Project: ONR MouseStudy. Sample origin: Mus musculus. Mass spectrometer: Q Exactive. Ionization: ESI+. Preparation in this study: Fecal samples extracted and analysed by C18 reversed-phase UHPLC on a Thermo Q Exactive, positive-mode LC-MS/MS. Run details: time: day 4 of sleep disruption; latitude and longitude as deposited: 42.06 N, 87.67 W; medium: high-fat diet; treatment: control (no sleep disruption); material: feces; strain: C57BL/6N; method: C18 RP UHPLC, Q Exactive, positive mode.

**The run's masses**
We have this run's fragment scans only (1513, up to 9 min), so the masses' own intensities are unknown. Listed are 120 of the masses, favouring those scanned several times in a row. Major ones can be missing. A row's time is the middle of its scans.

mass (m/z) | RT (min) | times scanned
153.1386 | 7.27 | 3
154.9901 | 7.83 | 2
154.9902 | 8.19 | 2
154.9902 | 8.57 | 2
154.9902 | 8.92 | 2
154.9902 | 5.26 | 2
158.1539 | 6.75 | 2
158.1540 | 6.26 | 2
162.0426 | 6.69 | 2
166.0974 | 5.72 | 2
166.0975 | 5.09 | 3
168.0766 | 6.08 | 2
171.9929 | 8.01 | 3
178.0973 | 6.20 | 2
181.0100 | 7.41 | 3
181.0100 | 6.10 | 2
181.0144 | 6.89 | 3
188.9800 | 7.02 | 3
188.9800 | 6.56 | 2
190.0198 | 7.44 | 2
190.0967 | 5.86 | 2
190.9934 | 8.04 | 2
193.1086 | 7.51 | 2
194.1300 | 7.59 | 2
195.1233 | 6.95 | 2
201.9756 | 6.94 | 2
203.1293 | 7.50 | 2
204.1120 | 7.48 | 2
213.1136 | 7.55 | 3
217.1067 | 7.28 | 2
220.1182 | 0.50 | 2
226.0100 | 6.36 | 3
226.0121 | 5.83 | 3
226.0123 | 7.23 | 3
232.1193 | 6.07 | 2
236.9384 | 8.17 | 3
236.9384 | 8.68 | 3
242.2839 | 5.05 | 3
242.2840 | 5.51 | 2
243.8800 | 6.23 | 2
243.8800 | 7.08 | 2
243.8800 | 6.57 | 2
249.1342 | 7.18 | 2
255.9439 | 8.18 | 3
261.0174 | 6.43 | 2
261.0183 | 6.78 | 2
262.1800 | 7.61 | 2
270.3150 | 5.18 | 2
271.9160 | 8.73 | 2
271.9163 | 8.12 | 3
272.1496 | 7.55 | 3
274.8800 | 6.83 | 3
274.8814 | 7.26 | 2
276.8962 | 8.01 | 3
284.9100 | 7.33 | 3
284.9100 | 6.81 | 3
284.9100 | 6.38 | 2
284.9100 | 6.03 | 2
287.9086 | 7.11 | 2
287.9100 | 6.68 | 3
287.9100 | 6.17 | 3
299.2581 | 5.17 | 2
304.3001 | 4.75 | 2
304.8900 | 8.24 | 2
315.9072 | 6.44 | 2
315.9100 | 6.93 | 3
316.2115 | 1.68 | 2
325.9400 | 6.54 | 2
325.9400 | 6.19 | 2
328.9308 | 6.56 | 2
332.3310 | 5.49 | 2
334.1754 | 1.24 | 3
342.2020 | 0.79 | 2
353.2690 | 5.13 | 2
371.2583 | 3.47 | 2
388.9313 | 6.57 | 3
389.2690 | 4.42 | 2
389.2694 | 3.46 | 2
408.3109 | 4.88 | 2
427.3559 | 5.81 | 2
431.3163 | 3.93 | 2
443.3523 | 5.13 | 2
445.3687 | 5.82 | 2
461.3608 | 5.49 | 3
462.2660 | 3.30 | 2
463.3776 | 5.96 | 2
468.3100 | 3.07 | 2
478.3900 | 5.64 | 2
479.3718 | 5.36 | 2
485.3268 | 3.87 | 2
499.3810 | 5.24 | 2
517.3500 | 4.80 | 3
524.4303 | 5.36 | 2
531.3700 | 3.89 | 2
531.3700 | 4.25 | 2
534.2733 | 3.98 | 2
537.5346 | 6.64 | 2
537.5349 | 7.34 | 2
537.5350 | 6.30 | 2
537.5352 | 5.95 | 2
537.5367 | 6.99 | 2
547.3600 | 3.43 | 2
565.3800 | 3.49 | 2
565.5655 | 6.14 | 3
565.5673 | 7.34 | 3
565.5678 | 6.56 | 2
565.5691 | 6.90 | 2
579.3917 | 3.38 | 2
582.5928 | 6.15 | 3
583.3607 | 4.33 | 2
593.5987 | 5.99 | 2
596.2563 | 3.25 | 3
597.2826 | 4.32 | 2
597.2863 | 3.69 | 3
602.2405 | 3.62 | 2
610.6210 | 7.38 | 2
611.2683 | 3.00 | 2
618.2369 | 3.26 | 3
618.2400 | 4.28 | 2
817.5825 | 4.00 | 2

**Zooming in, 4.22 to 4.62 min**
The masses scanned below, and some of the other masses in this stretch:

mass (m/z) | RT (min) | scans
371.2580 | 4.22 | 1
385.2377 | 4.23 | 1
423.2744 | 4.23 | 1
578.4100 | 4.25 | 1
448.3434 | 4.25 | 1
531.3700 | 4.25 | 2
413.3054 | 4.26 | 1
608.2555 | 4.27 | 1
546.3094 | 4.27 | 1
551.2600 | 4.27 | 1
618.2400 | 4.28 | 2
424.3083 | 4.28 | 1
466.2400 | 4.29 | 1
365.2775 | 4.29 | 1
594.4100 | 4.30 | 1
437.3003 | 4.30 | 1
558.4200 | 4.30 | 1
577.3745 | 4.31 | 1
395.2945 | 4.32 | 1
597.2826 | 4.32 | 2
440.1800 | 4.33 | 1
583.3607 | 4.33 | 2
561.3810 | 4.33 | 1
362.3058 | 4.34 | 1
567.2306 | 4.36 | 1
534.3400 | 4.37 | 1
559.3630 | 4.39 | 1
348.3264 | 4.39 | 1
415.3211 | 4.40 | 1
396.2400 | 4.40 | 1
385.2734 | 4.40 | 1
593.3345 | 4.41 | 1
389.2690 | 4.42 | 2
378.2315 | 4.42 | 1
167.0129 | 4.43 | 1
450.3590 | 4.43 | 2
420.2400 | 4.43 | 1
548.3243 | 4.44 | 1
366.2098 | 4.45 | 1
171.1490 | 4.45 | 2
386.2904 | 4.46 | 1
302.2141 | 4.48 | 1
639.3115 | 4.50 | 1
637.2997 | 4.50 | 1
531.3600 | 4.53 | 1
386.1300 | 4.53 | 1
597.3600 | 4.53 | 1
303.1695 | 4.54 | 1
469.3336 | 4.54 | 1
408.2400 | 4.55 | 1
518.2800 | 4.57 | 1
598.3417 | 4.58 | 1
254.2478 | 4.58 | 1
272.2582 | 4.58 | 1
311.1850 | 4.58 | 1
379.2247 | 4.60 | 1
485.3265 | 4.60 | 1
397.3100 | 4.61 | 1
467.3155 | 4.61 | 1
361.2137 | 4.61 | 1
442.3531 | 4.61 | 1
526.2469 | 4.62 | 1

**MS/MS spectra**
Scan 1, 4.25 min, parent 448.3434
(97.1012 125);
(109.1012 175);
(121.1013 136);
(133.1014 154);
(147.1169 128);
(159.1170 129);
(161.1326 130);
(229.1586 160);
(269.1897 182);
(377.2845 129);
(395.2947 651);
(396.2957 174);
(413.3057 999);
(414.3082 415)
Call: Tentatively CC(CCCC(C)C1CCC2C3C(O)CC4=CC(=O)CCC4(C)C3CCC12C)C(=O)O or a related isomer (C27H42O4, [M+NH4]+). Confidence 0.58. Likely class: Steroids and steroid derivatives.
Fragment ions: 97.1012 C7H13+; 109.1012 C8H13+; 121.1013 C9H13+; 133.1014 C10H13+; 147.1169 C11H15+; 159.1170 C12H15+; 161.1326 C12H17+; 229.1586 C16H21O+; 377.2845 C27H37O+; 395.2947 C27H39O2+ (loss of 2 H2O + NH3); 413.3057 C27H41O3+ (loss of H2O + NH3)
Possible structures for C27H42O4 [M+NH4]+ (probability): CC(CCCC(C)C1CCC2C3C(O)CC4=CC(=O)CCC4(C)C3CCC12C)C(=O)O, p=0.28; none of these, p=0.72

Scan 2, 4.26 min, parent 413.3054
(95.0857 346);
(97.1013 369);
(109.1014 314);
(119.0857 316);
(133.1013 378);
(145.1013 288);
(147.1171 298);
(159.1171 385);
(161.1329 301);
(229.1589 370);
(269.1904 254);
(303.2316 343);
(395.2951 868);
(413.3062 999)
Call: Comes out with scan 1, and the two masses fit one molecule, C27H42O4, as [M+NH4]+ there and [M+H-H2O]+ here. That would make the ion C27H41O3+.
Fragment ions: 95.0857 C7H11+; 97.1013 C7H13+; 109.1014 C8H13+; 119.0857 C9H11+; 133.1013 C10H13+; 145.1013 C11H13+; 147.1171 C11H15+; 159.1171 C12H15+; 161.1329 C12H17+; 229.1589 C16H21O+ (loss of C11H20O2); 269.1904 C19H25O+ (loss of C8H16O2); 303.2316 C20H31O2+ (loss of C7H10O); 395.2951 C27H39O2+ (loss of H2O); 413.3062 precursor

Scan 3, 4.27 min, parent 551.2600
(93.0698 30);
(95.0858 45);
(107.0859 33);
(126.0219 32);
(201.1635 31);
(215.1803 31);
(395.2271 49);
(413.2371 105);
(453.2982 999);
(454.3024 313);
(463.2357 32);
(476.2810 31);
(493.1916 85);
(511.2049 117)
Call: Tentative composition C27H44NaO8S+. Confidence 0.76.
Fragment ions: 95.0858 C7H11+; 395.2271 C22H35O4S+ (loss of C5H9NaO4); 413.2371 C22H37O5S+ (loss of C5H7NaO3); 453.2982 C27H42NaO4+ (loss of H2O4S)

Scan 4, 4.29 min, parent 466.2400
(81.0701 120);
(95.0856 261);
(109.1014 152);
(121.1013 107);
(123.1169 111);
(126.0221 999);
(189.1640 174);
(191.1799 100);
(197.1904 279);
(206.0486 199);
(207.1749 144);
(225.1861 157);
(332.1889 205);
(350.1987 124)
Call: By mass alone: 123.1169 C9H15+, 121.1013 C9H13+, 109.1014 C8H13+, 95.0856 C7H11+, 81.0701 C6H9+. No formula scored well. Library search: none.

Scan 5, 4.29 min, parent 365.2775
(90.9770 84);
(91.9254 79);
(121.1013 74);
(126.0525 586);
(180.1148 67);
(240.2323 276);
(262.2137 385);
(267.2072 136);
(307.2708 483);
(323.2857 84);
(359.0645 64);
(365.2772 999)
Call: [M+Na]+ of C19H38N2O3: Lauramidopropyl betaine, CCCCCCCCCCCC(=O)NCCC[N+](C)(C)CC(=O)[O-], or an isomer much like it. Confidence 0.91. Likely class: Carboxylic acids and derivatives.
Fragment ions: 121.1013 C9H13+; 126.0525 C4H9NNaO2+; 180.1148 C11H16O2+•; 240.2323 C15H30NO+ (loss of C4H8NNaO2); 262.2137 C15H29NNaO+ (loss of C4H9NO2); 307.2708 C17H36N2NaO+ (loss of C2H2O2); 365.2772 precursor

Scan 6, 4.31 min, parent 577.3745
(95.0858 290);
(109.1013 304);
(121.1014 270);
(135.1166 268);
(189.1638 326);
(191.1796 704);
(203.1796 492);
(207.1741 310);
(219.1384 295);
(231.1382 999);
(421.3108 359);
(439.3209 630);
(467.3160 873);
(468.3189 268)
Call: Ion C33H53O8+, likely [M+H]+ of C33H52O8; structure open. Confidence 0.94. Likely class: Prenol lipids.
Fragment ions: 95.0858 C7H11+; 109.1013 C8H13+; 121.1014 C9H13+; 135.1166 C10H15+; 189.1638 C14H21+; 191.1796 C14H23+; 203.1796 C15H23+; 207.1741 C14H23O+; 219.1384 C14H19O2+; 231.1382 C15H19O2+; 439.3209 C29H43O3+ (loss of C4H10O5); 467.3160 C30H43O4+

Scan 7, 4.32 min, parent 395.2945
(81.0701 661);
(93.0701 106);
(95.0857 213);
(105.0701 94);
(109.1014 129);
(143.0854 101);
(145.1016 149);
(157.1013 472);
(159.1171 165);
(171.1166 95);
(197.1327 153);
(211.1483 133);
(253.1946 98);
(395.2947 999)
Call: Elutes with scan 1, and together they fit one molecule, C27H42O4, as [M+NH4]+ there and [M+H-2H2O]+ here. So this ion is probably C27H39O2+.
Fragment ions: 81.0701 C6H9+; 93.0701 C7H9+; 95.0857 C7H11+; 105.0701 C8H9+; 109.1014 C8H13+; 143.0854 C11H11+; 145.1016 C11H13+; 157.1013 C12H13+; 159.1171 C12H15+; 171.1166 C13H15+; 197.1327 C15H17+ (loss of C12H22O2); 211.1483 C16H19+ (loss of C11H20O2); 253.1946 C19H25+ (loss of C8H14O2); 395.2947 precursor

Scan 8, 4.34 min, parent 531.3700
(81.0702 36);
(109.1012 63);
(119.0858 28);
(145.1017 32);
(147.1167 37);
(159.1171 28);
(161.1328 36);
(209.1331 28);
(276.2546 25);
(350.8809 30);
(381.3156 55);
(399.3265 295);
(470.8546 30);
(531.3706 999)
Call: Tentative composition C32H51O6+. This scan alone may not settle the call. Confidence 0.73.
Fragment ions: 81.0702 C6H9+; 109.1012 C8H13+; 119.0858 C9H11+; 145.1017 C11H13+; 147.1167 C11H15+; 159.1171 C12H15+; 161.1328 C12H17+; 209.1331 C16H17+; 381.3156 C27H41O+ (loss of C5H10O5); 399.3265 C27H43O2+ (loss of C5H8O4); 531.3706 precursor

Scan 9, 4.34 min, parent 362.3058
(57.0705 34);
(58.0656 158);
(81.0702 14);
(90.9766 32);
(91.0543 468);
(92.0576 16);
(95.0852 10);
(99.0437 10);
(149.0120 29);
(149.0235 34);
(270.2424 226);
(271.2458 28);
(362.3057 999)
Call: [M]+ of C23H40NO2; probably C[N+](C)(CCCCCCCCCCCCCC(=O)O)Cc1ccccc1 or a near isomer. Confidence 0.75. Likely class: Benzene and substituted derivatives.
Fragment ions: 57.0705 C4H9+; 58.0656 C3H8N+; 91.0543 C7H7+; 270.2424 C16H32NO2+ (loss of C7H8); 362.3057 precursor

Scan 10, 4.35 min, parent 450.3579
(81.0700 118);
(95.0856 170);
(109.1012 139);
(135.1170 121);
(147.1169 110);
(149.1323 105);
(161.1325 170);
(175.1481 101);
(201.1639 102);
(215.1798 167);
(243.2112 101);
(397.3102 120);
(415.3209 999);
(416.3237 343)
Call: Ion C27H48NO4+, likely [M+NH4]+ of C27H44O4; structure open. Confidence 0.81. Likely class: Steroids and steroid derivatives.
Fragment ions: 81.0700 C6H9+; 95.0856 C7H11+; 109.1012 C8H13+; 135.1170 C10H15+; 147.1169 C11H15+; 149.1323 C11H17+; 161.1325 C12H17+; 175.1481 C13H19+; 201.1639 C15H21+; 215.1798 C16H23+; 243.2112 C18H27+; 397.3102 C27H41O2+ (loss of 2 H2O + NH3); 415.3209 C27H43O3+ (loss of H2O + NH3)

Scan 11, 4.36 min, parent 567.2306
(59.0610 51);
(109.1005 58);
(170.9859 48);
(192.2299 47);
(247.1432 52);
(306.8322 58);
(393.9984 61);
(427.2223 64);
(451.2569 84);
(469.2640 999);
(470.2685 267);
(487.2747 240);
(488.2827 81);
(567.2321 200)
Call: Neutral losses: SO3 to 487.2747. By mass alone: 59.0610 C2H7N2+. No formula scored well. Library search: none.

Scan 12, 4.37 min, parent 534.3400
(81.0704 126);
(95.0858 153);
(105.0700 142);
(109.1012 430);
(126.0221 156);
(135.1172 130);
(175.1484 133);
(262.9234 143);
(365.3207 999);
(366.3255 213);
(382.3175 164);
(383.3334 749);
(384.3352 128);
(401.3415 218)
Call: By mass alone: 135.1172 C10H15+, 109.1012 C8H13+, 105.0700 C8H9+, 95.0858 C7H11+, 81.0704 C6H9+. No formula scored well. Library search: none.

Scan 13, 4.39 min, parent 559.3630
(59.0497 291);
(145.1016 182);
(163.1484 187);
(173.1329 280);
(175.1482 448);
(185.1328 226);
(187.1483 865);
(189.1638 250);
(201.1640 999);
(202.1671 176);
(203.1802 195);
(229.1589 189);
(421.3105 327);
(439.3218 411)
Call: Elutes with scan 6, and together they fit one molecule, C33H52O8, as [M+H]+ there and [M+H-H2O]+ here. The ion is then C33H51O7+.
Fragment ions: 59.0497 C3H7O+; 145.1016 C11H13+; 163.1484 C12H19+; 173.1329 C13H17+; 175.1482 C13H19+; 185.1328 C14H17+; 187.1483 C14H19+; 189.1638 C14H21+; 201.1640 C15H21+; 203.1802 C15H23+; 229.1589 C16H21O+; 421.3105 C29H41O2+ (loss of C4H10O5); 439.3218 C29H43O3+ (loss of C4H8O4)

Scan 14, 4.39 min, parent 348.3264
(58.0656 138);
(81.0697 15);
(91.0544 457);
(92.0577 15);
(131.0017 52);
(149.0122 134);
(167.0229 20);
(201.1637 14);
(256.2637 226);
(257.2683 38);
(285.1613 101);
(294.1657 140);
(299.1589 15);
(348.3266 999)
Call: Ion C23H42NO+, likely [M]+ of C23H42NO; structure open. Confidence 0.89. Likely class: Benzene and substituted derivatives.
Fragment ions: 58.0656 C3H8N+; 91.0544 C7H7+; 256.2637 C16H34NO+ (loss of C7H8); 348.3266 precursor
Possible structures for C23H42NO [M]+ (probability): C[N+](C)(CCCCCCCCCCCCCCO)Cc1ccccc1 (in silico), p=0.18; none of these, p=0.82

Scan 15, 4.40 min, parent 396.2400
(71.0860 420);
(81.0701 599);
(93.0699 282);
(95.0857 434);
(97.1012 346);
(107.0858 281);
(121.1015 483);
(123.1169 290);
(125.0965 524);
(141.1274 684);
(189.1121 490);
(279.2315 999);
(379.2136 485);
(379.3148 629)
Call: Tentative composition C18H38NO6S+. Confidence 0.65.
Fragment ions: 71.0860 C5H11+; 81.0701 C6H9+; 93.0699 C7H9+; 95.0857 C7H11+; 97.1012 C7H13+; 107.0858 C8H11+; 121.1015 C9H13+; 123.1169 C9H15+; 125.0965 C8H13O+; 141.1274 C9H17O+; 189.1121 C9H17O4+; 379.2136 C18H35O6S+ (loss of NH3)
Possible structures for C18H34O6S [M+NH4]+ (probability): CCCCCCCCC(=O)C(CCCCCCCC(=O)O)S(=O)(=O)O (in silico), p=0.12; 8-(3-octyloxiran-2-yl)-8-sulfooctanoic acid, CCCCCCCCC1OC1C(CCCCCCC(=O)O)S(=O)(=O)O, p=0.07; 9-(3-heptyloxiran-2-yl)-9-sulfononanoic acid, CCCCCCCC1OC1C(CCCCCCCC(=O)O)S(=O)(=O)O, p=0.04; none of these, p=0.77

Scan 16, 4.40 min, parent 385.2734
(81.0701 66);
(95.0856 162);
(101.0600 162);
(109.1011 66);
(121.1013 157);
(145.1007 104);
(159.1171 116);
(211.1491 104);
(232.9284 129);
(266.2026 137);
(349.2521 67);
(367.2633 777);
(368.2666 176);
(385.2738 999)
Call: Composition C25H37O3+; not identified further. Confidence 1.00. Likely class: Steroids and steroid derivatives.
Fragment ions: 81.0701 C6H9+; 95.0856 C7H11+; 101.0600 C5H9O2+; 109.1011 C8H13+; 121.1013 C9H13+; 145.1007 C11H13+; 159.1171 C12H15+; 211.1491 C16H19+ (loss of C9H18O3); 266.2026 C20H26+•; 349.2521 C25H33O+ (loss of 2 H2O); 367.2633 C25H35O2+ (loss of H2O); 385.2738 precursor

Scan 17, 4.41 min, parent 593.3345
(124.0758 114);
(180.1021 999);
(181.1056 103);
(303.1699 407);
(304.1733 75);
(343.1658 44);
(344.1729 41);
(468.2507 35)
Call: Tentatively Urobilinogen, CCC1=C(C)C(Cc2[nH]c(Cc3[nH]c(CC4NC(=O)C(C)=C4CC)c(C)c3CCC(=O)O)c(CCC(=O)O)c2C)NC1=O (C33H44N4O6, [M+H]+). Confidence 0.65. Likely class: Tetrapyrroles and derivatives.
Fragment ions: 124.0758 C7H10NO+; 180.1021 C10H14NO2+; 303.1699 C17H23N2O3+; 343.1658 C19H23N2O4+
Possible structures for C33H44N4O6 [M+H]+ (probability): Urobilinogen, CCC1=C(C)C(Cc2[nH]c(Cc3[nH]c(CC4NC(=O)C(C)=C4CC)c(C)c3CCC(=O)O)c(CCC(=O)O)c2C)NC1=O, p=0.65; CCC1=C(C)C(Cc2[nH]c(Cc3[nH]c(CC4NC(=O)C(CC)=C4C)c(C)c3CCC(=O)O)c(CCC(=O)O)c2C)NC1=O, p=0.06; none of these, p=0.29

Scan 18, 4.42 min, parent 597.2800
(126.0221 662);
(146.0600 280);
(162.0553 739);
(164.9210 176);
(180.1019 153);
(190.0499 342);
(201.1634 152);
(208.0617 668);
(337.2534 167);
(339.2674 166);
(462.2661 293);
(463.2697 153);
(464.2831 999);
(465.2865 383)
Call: No formula scored well. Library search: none.

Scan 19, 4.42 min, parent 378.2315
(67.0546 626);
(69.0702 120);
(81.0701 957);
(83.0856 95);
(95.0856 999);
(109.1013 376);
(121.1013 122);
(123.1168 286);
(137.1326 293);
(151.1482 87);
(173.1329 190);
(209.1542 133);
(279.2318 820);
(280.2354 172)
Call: Ion C18H36NO5S+, likely [M+NH4]+ of C18H32O5S; structure open. Confidence 0.81.
Fragment ions: 67.0546 C5H7+; 69.0702 C5H9+; 81.0701 C6H9+; 83.0856 C6H11+; 95.0856 C7H11+; 109.1013 C8H13+; 121.1013 C9H13+; 123.1168 C9H15+; 137.1326 C10H17+; 151.1482 C11H19+; 173.1329 C13H17+; 209.1542 C13H21O2+; 279.2318 C18H31O2+

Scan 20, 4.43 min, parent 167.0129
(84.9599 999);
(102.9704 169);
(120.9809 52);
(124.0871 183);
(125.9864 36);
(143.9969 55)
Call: Likely calcium adduct ion: CaC5H7N2O2+. Confidence 0.89.

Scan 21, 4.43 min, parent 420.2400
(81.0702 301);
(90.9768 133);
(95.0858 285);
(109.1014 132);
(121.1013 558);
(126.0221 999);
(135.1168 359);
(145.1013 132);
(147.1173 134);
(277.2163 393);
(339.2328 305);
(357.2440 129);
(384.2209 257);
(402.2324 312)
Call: Tentative composition C20H38NO6S+. This scan alone may not settle the call. Confidence 0.77.
Fragment ions: 81.0702 C6H9+; 95.0858 C7H11+; 109.1014 C8H13+; 121.1013 C9H13+; 126.0221 C2H8NO3S+; 135.1168 C10H15+; 145.1013 C11H13+; 147.1173 C11H15+; 277.2163 C18H29O2+; 384.2209 C20H34NO4S+ (loss of 2 H2O); 402.2324 C20H36NO5S+ (loss of H2O)

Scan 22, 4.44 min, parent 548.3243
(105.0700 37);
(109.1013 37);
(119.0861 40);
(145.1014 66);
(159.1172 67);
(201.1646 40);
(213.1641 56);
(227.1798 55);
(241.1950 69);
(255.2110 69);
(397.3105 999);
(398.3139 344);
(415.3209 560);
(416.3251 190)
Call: Ion C27H50NO8S+, likely [M+NH4]+ of C27H46O8S; structure open.

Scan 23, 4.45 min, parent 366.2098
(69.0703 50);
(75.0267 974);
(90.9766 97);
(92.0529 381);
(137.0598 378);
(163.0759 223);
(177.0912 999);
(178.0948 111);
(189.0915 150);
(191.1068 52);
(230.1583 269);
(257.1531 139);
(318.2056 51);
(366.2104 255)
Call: Ion C20H32NO3S+, likely [M+H]+ of C20H31NO3S; structure open. Confidence 0.98.
Fragment ions: 69.0703 C5H9+; 75.0267 C3H7S+; 92.0529 C3H10NS+; 137.0598 C8H9O2+; 163.0759 C10H11O2+; 177.0912 C11H13O2+ (loss of C9H19NOS); 189.0915 C12H13O2+ (loss of C8H19NOS); 191.1068 C12H15O2+ (loss of C8H17NOS); 230.1583 C12H24NOS+ (loss of C8H8O2); 257.1531 C17H21O2+; 318.2056 C19H28NO3+ (loss of CH4S); 366.2104 precursor
Possible structures for C20H31NO3S [M+H]+ (probability): CSCCNC(=O)C(C)CCCC1(C)CCc2cc(O)cc(C)c2O1 (in silico), p=0.16; none of these, p=0.84

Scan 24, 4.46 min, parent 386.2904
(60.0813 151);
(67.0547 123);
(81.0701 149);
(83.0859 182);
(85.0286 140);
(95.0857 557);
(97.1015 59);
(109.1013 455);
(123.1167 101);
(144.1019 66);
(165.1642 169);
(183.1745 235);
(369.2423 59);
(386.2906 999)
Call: Ion C21H40NO5+, likely [M+H]+ of C21H39NO5; structure open. Confidence 0.84.
Fragment ions: 60.0813 C3H10N+; 67.0547 C5H7+; 81.0701 C6H9+; 83.0859 C6H11+; 85.0286 C4H5O2+; 95.0857 C7H11+; 97.1015 C7H13+; 109.1013 C8H13+; 123.1167 C9H15+; 144.1019 C7H14NO2+; 165.1642 C12H21+; 183.1745 C12H23O+; 386.2906 precursor

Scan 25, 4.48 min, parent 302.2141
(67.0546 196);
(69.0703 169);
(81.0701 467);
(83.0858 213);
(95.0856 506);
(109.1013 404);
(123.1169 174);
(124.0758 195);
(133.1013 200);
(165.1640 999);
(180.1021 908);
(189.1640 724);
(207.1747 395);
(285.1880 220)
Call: Tentative composition C16H32NO2S+. This scan alone may not settle the call. Confidence 0.77.
Fragment ions: 67.0546 C5H7+; 69.0703 C5H9+; 81.0701 C6H9+; 83.0858 C6H11+; 95.0856 C7H11+; 109.1013 C8H13+ (loss of C8H19NO2S); 123.1169 C9H15+ (loss of C7H17NO2S); 124.0758 C7H10NO+; 133.1013 C10H13+; 165.1640 C12H21+ (loss of C4H11NO2S); 189.1640 C14H21+; 207.1747 C14H23O+; 285.1880 C16H29O2S+ (loss of NH3)

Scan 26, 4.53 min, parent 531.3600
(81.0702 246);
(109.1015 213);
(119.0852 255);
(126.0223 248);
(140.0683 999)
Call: By mass alone: 119.0852 C9H11+, 109.1015 C8H13+, 81.0702 C6H9+. No formula scored well. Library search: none.

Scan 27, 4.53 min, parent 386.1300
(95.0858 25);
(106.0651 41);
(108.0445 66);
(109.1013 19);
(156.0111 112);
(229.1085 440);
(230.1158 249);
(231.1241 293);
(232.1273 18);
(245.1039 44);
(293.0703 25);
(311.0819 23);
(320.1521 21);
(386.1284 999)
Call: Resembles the [M+H]+ spectrum of Sulfapyrazole (Cc1cc(NS(=O)(=O)c2ccc(N)cc2)n(-c2ccccc2)n1, m/z 329.1067); the precursor differs by +C2H3NO. That gives C18H19N5O3S ([M+H]+). Treat the relationship as a lead only.
Fragment ions: 106.0651 C7H8N+; 108.0445 C6H6NO+; 156.0111 C6H6NO2S+; 229.1085 C12H13N4O+ (loss of C6H7NO2S); 230.1158 C12H14N4O+•; 231.1241 C12H15N4O+ (loss of C6H5NO2S); 293.0703 C12H13N4O3S+ (loss of C6H7N); 386.1284 precursor

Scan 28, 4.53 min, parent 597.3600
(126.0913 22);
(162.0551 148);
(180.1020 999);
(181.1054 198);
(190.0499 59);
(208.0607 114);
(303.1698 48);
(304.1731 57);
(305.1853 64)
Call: Tentatively Stercobilinogen, CCC1C(=O)NC(Cc2[nH]c(Cc3[nH]c(CC4NC(=O)C(C)C4CC)c(C)c3CCC(=O)O)c(CCC(=O)O)c2C)C1C (C33H48N4O6, [M+H]+). Another ion of the same compound would help confirm this. Confidence 0.56.
Fragment ions: 162.0551 C9H8NO2+; 180.1020 C10H14NO2+; 190.0499 C10H8NO3+; 208.0607 C10H10NO4+; 303.1698 C17H23N2O3+; 305.1853 C17H25N2O3+

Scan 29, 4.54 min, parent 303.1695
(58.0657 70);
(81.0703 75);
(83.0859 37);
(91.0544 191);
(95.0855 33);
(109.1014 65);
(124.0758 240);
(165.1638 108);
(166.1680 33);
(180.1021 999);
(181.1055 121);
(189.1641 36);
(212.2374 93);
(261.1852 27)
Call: Tentative composition C17H23N2O3+. Confidence 0.53.
Fragment ions: 58.0657 C3H8N+; 81.0703 C6H9+; 91.0544 C7H7+; 109.1014 C8H13+ (loss of C9H10N2O3); 124.0758 C7H10NO+ (loss of C10H13NO2); 180.1021 C10H14NO2+ (loss of C7H9NO)

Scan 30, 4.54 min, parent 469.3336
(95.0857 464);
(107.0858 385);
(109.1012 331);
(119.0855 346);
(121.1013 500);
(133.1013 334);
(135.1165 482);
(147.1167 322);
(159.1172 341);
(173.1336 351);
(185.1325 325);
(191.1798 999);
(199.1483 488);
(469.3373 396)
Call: Composition C30H45O4+; not identified further. Confidence 0.99. Likely class: Prenol lipids.
Fragment ions: 95.0857 C7H11+; 107.0858 C8H11+; 109.1012 C8H13+; 119.0855 C9H11+; 121.1013 C9H13+; 133.1013 C10H13+; 135.1165 C10H15+; 147.1167 C11H15+; 159.1172 C12H15+; 173.1336 C13H17+; 185.1325 C14H17+; 191.1798 C14H23+; 199.1483 C15H19+

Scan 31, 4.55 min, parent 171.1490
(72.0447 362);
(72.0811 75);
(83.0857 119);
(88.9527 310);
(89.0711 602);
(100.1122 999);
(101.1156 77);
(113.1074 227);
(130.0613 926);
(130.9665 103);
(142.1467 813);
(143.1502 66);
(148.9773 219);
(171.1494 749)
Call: Ion C9H19N2O+, likely [M+H]+ of C9H18N2O; structure open. Confidence 0.81.
Fragment ions: 72.0447 C3H6NO+ (loss of C6H13N); 72.0811 C4H10N+ (loss of C5H9NO); 83.0857 C6H11+ (loss of C3H8N2O); 89.0711 C3H9N2O+ (loss of C6H10); 100.1122 C6H14N+ (loss of C3H5NO); 113.1074 C6H13N2+ (loss of C3H6O); 171.1494 precursor
Possible structures for C9H18N2O [M+H]+ (probability): 2-amino-N-cyclohexylpropanamide, CC(N)C(=O)NC1CCCCC1, p=0.25; 1-Cyclohexyl-3-ethylurea, CCNC(=O)NC1CCCCC1, p=0.12; none of these, p=0.63

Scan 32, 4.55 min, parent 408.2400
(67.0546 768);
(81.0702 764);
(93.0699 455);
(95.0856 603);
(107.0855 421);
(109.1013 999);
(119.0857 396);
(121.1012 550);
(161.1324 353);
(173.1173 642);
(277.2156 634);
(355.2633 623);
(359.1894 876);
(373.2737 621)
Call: Ion C19H38NO6S+, likely [M+NH4]+ of C19H34O6S; structure open. Confidence 0.78.
Fragment ions: 67.0546 C5H7+; 81.0702 C6H9+; 93.0699 C7H9+; 95.0856 C7H11+; 107.0855 C8H11+; 109.1013 C8H13+; 119.0857 C9H11+; 121.1012 C9H13+; 161.1324 C12H17+; 173.1173 C9H17O3+; 277.2156 C18H29O2+; 359.1894 C18H31O5S+

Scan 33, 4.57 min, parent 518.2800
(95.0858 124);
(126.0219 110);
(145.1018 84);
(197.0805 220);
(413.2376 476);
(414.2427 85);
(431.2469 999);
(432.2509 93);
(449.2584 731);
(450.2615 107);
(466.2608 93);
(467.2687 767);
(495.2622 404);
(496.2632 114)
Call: By mass alone: 145.1018 C11H13+, 95.0858 C7H11+. No formula scored well. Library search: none.

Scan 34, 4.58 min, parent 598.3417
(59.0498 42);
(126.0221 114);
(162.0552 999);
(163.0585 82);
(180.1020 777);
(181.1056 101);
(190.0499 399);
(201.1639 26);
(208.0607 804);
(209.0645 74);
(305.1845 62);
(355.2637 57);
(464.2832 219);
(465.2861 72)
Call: Formula candidates: C31H52NO8S+, score 0.20. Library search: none.

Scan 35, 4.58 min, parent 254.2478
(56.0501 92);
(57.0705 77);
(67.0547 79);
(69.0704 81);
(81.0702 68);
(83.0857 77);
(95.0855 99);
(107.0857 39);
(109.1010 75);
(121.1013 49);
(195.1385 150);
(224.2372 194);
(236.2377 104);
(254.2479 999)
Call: Composition C16H32NO+; not identified further. Possibly formed in the source. Confidence 1.00.
Fragment ions: 56.0501 C3H6N+ (loss of C13H26O); 57.0705 C4H9+ (loss of C12H23NO); 67.0547 C5H7+ (loss of C11H25NO); 69.0704 C5H9+ (loss of C11H23NO); 81.0702 C6H9+ (loss of C10H23NO); 83.0857 C6H11+ (loss of C10H21NO); 95.0855 C7H11+ (loss of C9H21NO); 107.0857 C8H11+; 109.1010 C8H13+ (loss of C8H19NO); 121.1013 C9H13+; 224.2372 C15H30N+ (loss of CH2O); 236.2377 C16H30N+ (loss of H2O); 254.2479 precursor

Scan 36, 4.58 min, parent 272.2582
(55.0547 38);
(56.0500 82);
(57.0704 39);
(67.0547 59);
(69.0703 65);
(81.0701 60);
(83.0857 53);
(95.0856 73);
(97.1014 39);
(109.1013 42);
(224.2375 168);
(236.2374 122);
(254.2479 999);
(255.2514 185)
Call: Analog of SPB 17:1;O2; mass difference -14.0157, -CH2. That gives C16H33NO2 ([M+H]+). Suggests one CH2 fewer (demethylated form or lower homolog). The scaffold is a hypothesis.
Fragment ions: 55.0547 C4H7+; 56.0500 C3H6N+; 57.0704 C4H9+; 67.0547 C5H7+; 69.0703 C5H9+; 81.0701 C6H9+; 83.0857 C6H11+ (loss of C10H23NO2); 95.0856 C7H11+; 97.1014 C7H13+ (loss of C9H21NO2); 109.1013 C8H13+; 224.2375 C15H30N+ (loss of CH4O2); 236.2374 C16H30N+ (loss of 2 H2O); 254.2479 C16H32NO+ (loss of H2O)

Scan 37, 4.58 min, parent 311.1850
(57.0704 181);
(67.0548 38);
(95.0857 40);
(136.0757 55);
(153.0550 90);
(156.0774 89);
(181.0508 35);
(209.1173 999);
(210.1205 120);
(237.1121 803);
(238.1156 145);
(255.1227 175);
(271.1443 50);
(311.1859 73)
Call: Ion C17H27O5+, likely [M+H]+ of C17H26O5; structure open. Confidence 0.80.
Fragment ions: 57.0704 C4H9+; 153.0550 C8H9O3+ (loss of C9H18O2); 209.1173 C12H17O3+ (loss of C5H10O2); 237.1121 C13H17O4+ (loss of C4H10O); 255.1227 C13H19O5+ (loss of C4H8); 311.1859 precursor

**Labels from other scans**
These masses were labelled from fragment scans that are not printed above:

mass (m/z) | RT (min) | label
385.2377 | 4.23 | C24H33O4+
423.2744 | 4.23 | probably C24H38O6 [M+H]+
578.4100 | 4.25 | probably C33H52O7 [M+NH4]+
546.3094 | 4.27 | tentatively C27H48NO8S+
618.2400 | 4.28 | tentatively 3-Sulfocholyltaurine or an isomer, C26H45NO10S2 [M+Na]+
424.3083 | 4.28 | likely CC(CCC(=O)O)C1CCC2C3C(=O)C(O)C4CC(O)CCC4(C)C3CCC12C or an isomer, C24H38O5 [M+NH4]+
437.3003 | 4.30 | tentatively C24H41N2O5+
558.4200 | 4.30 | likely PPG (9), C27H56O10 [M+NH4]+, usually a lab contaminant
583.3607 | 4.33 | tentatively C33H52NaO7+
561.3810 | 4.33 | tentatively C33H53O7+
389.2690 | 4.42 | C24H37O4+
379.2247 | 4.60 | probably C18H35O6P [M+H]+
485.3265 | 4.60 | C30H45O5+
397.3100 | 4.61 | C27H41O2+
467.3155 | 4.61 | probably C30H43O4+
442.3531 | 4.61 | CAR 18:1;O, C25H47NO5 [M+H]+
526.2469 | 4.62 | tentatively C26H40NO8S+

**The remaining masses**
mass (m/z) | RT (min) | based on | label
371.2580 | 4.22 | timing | probably [M+H-2H2O]+ of the molecule that gives 424.3083 (C24H38O5)
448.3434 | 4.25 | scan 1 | tentatively CC(CCCC(C)C1CCC2C3C(O)CC4=CC(=O)CCC4(C)C3CCC12C)C(=O)O or an isomer, C27H42O4 [M+NH4]+
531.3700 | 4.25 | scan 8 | tentatively C32H51O6+
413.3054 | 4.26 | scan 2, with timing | probably [M+H-H2O]+ of the molecule that gives 448.3434 (C27H42O4)
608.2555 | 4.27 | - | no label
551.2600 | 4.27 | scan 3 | tentatively C27H44NaO8S+
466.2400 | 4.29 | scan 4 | no label
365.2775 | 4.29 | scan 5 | Lauramidopropyl betaine or an isomer, C19H38N2O3 [M+Na]+, usually a lab contaminant
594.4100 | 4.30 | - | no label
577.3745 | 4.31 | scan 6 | probably C33H52O8 [M+H]+
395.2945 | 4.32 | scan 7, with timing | probably [M+H-2H2O]+ of the molecule that gives 448.3434 (C27H42O4)
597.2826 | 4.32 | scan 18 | no label
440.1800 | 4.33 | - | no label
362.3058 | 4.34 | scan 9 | likely C[N+](C)(CCCCCCCCCCCCCC(=O)O)Cc1ccccc1 or an isomer, C23H40NO2 [M]+
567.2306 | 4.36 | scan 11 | no label
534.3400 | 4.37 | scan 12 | no label
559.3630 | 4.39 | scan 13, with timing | probably [M+H-H2O]+ of the molecule that gives 577.3745 (C33H52O8)
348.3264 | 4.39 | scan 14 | probably C23H42NO [M]+
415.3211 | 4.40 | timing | probably [M+H-H2O]+ of the molecule that gives 450.3590 (C27H44O4)
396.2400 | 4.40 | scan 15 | tentatively C18H38NO6S+
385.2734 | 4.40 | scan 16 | C25H37O3+
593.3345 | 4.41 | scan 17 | tentatively Urobilinogen, C33H44N4O6 [M+H]+
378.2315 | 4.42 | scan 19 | probably C18H32O5S [M+NH4]+
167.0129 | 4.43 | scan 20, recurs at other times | probably a calcium adduct ion (perhaps background, or a peak's tail)
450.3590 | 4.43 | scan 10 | probably C27H44O4 [M+NH4]+
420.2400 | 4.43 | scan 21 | tentatively C20H38NO6S+
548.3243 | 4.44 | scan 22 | probably C27H46O8S [M+NH4]+
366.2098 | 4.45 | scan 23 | probably C20H31NO3S [M+H]+
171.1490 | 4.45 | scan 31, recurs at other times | probably C9H18N2O [M+H]+ (perhaps background, or a peak's tail)
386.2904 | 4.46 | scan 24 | probably C21H39NO5 [M+H]+
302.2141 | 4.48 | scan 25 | tentatively C16H32NO2S+
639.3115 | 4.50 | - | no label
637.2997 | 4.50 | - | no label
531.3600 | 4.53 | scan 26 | no label
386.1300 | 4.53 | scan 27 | probably C18H19N5O3S [M+H]+
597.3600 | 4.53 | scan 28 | tentatively Stercobilinogen, C33H48N4O6 [M+H]+
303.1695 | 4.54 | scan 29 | tentatively C17H23N2O3+
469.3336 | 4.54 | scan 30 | C30H45O4+
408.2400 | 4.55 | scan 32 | probably C19H34O6S [M+NH4]+
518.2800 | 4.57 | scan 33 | no label
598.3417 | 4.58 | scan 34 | no label
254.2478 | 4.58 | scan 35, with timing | probably [M+H-H2O]+ of the molecule that gives 272.2582 (C16H33NO2)
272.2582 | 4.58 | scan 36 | probably C16H33NO2 [M+H]+
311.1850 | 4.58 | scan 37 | probably C17H26O5 [M+H]+
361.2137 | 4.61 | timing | probably [M+H-H2O]+ of the molecule that gives 379.2247 (C18H35O6P)

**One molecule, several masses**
- At 4.25 min, 3 masses probably come from one molecule, tentatively CC(CCCC(C)C1CCC2C3C(O)CC4=CC(=O)CCC4(C)C3CCC12C)C(=O)O or an isomer (C27H42O4): 448.3434 [M+NH4]+, 413.3054 [M+H-H2O]+ and 395.2945 [M+H-2H2O]+.
- At 4.28 min, 2 masses probably come from one molecule, likely CC(CCC(=O)O)C1CCC2C3C(=O)C(O)C4CC(O)CCC4(C)C3CCC12C or an isomer (C24H38O5): 424.3083 [M+NH4]+ and 371.2580 [M+H-2H2O]+.
- At 4.31 min, 2 masses probably come from one molecule, C33H52O8: 577.3745 [M+H]+ and 559.3630 [M+H-H2O]+.
- At 4.43 min, 2 masses probably come from one molecule, C27H44O4: 450.3590 [M+NH4]+ and 415.3211 [M+H-H2O]+.
- At 4.58 min, 2 masses probably come from one molecule, C16H33NO2: 272.2582 [M+H]+ and 254.2478 [M+H-H2O]+.
- At 4.60 min, 2 masses probably come from one molecule, C18H35O6P: 379.2247 [M+H]+ and 361.2137 [M+H-H2O]+.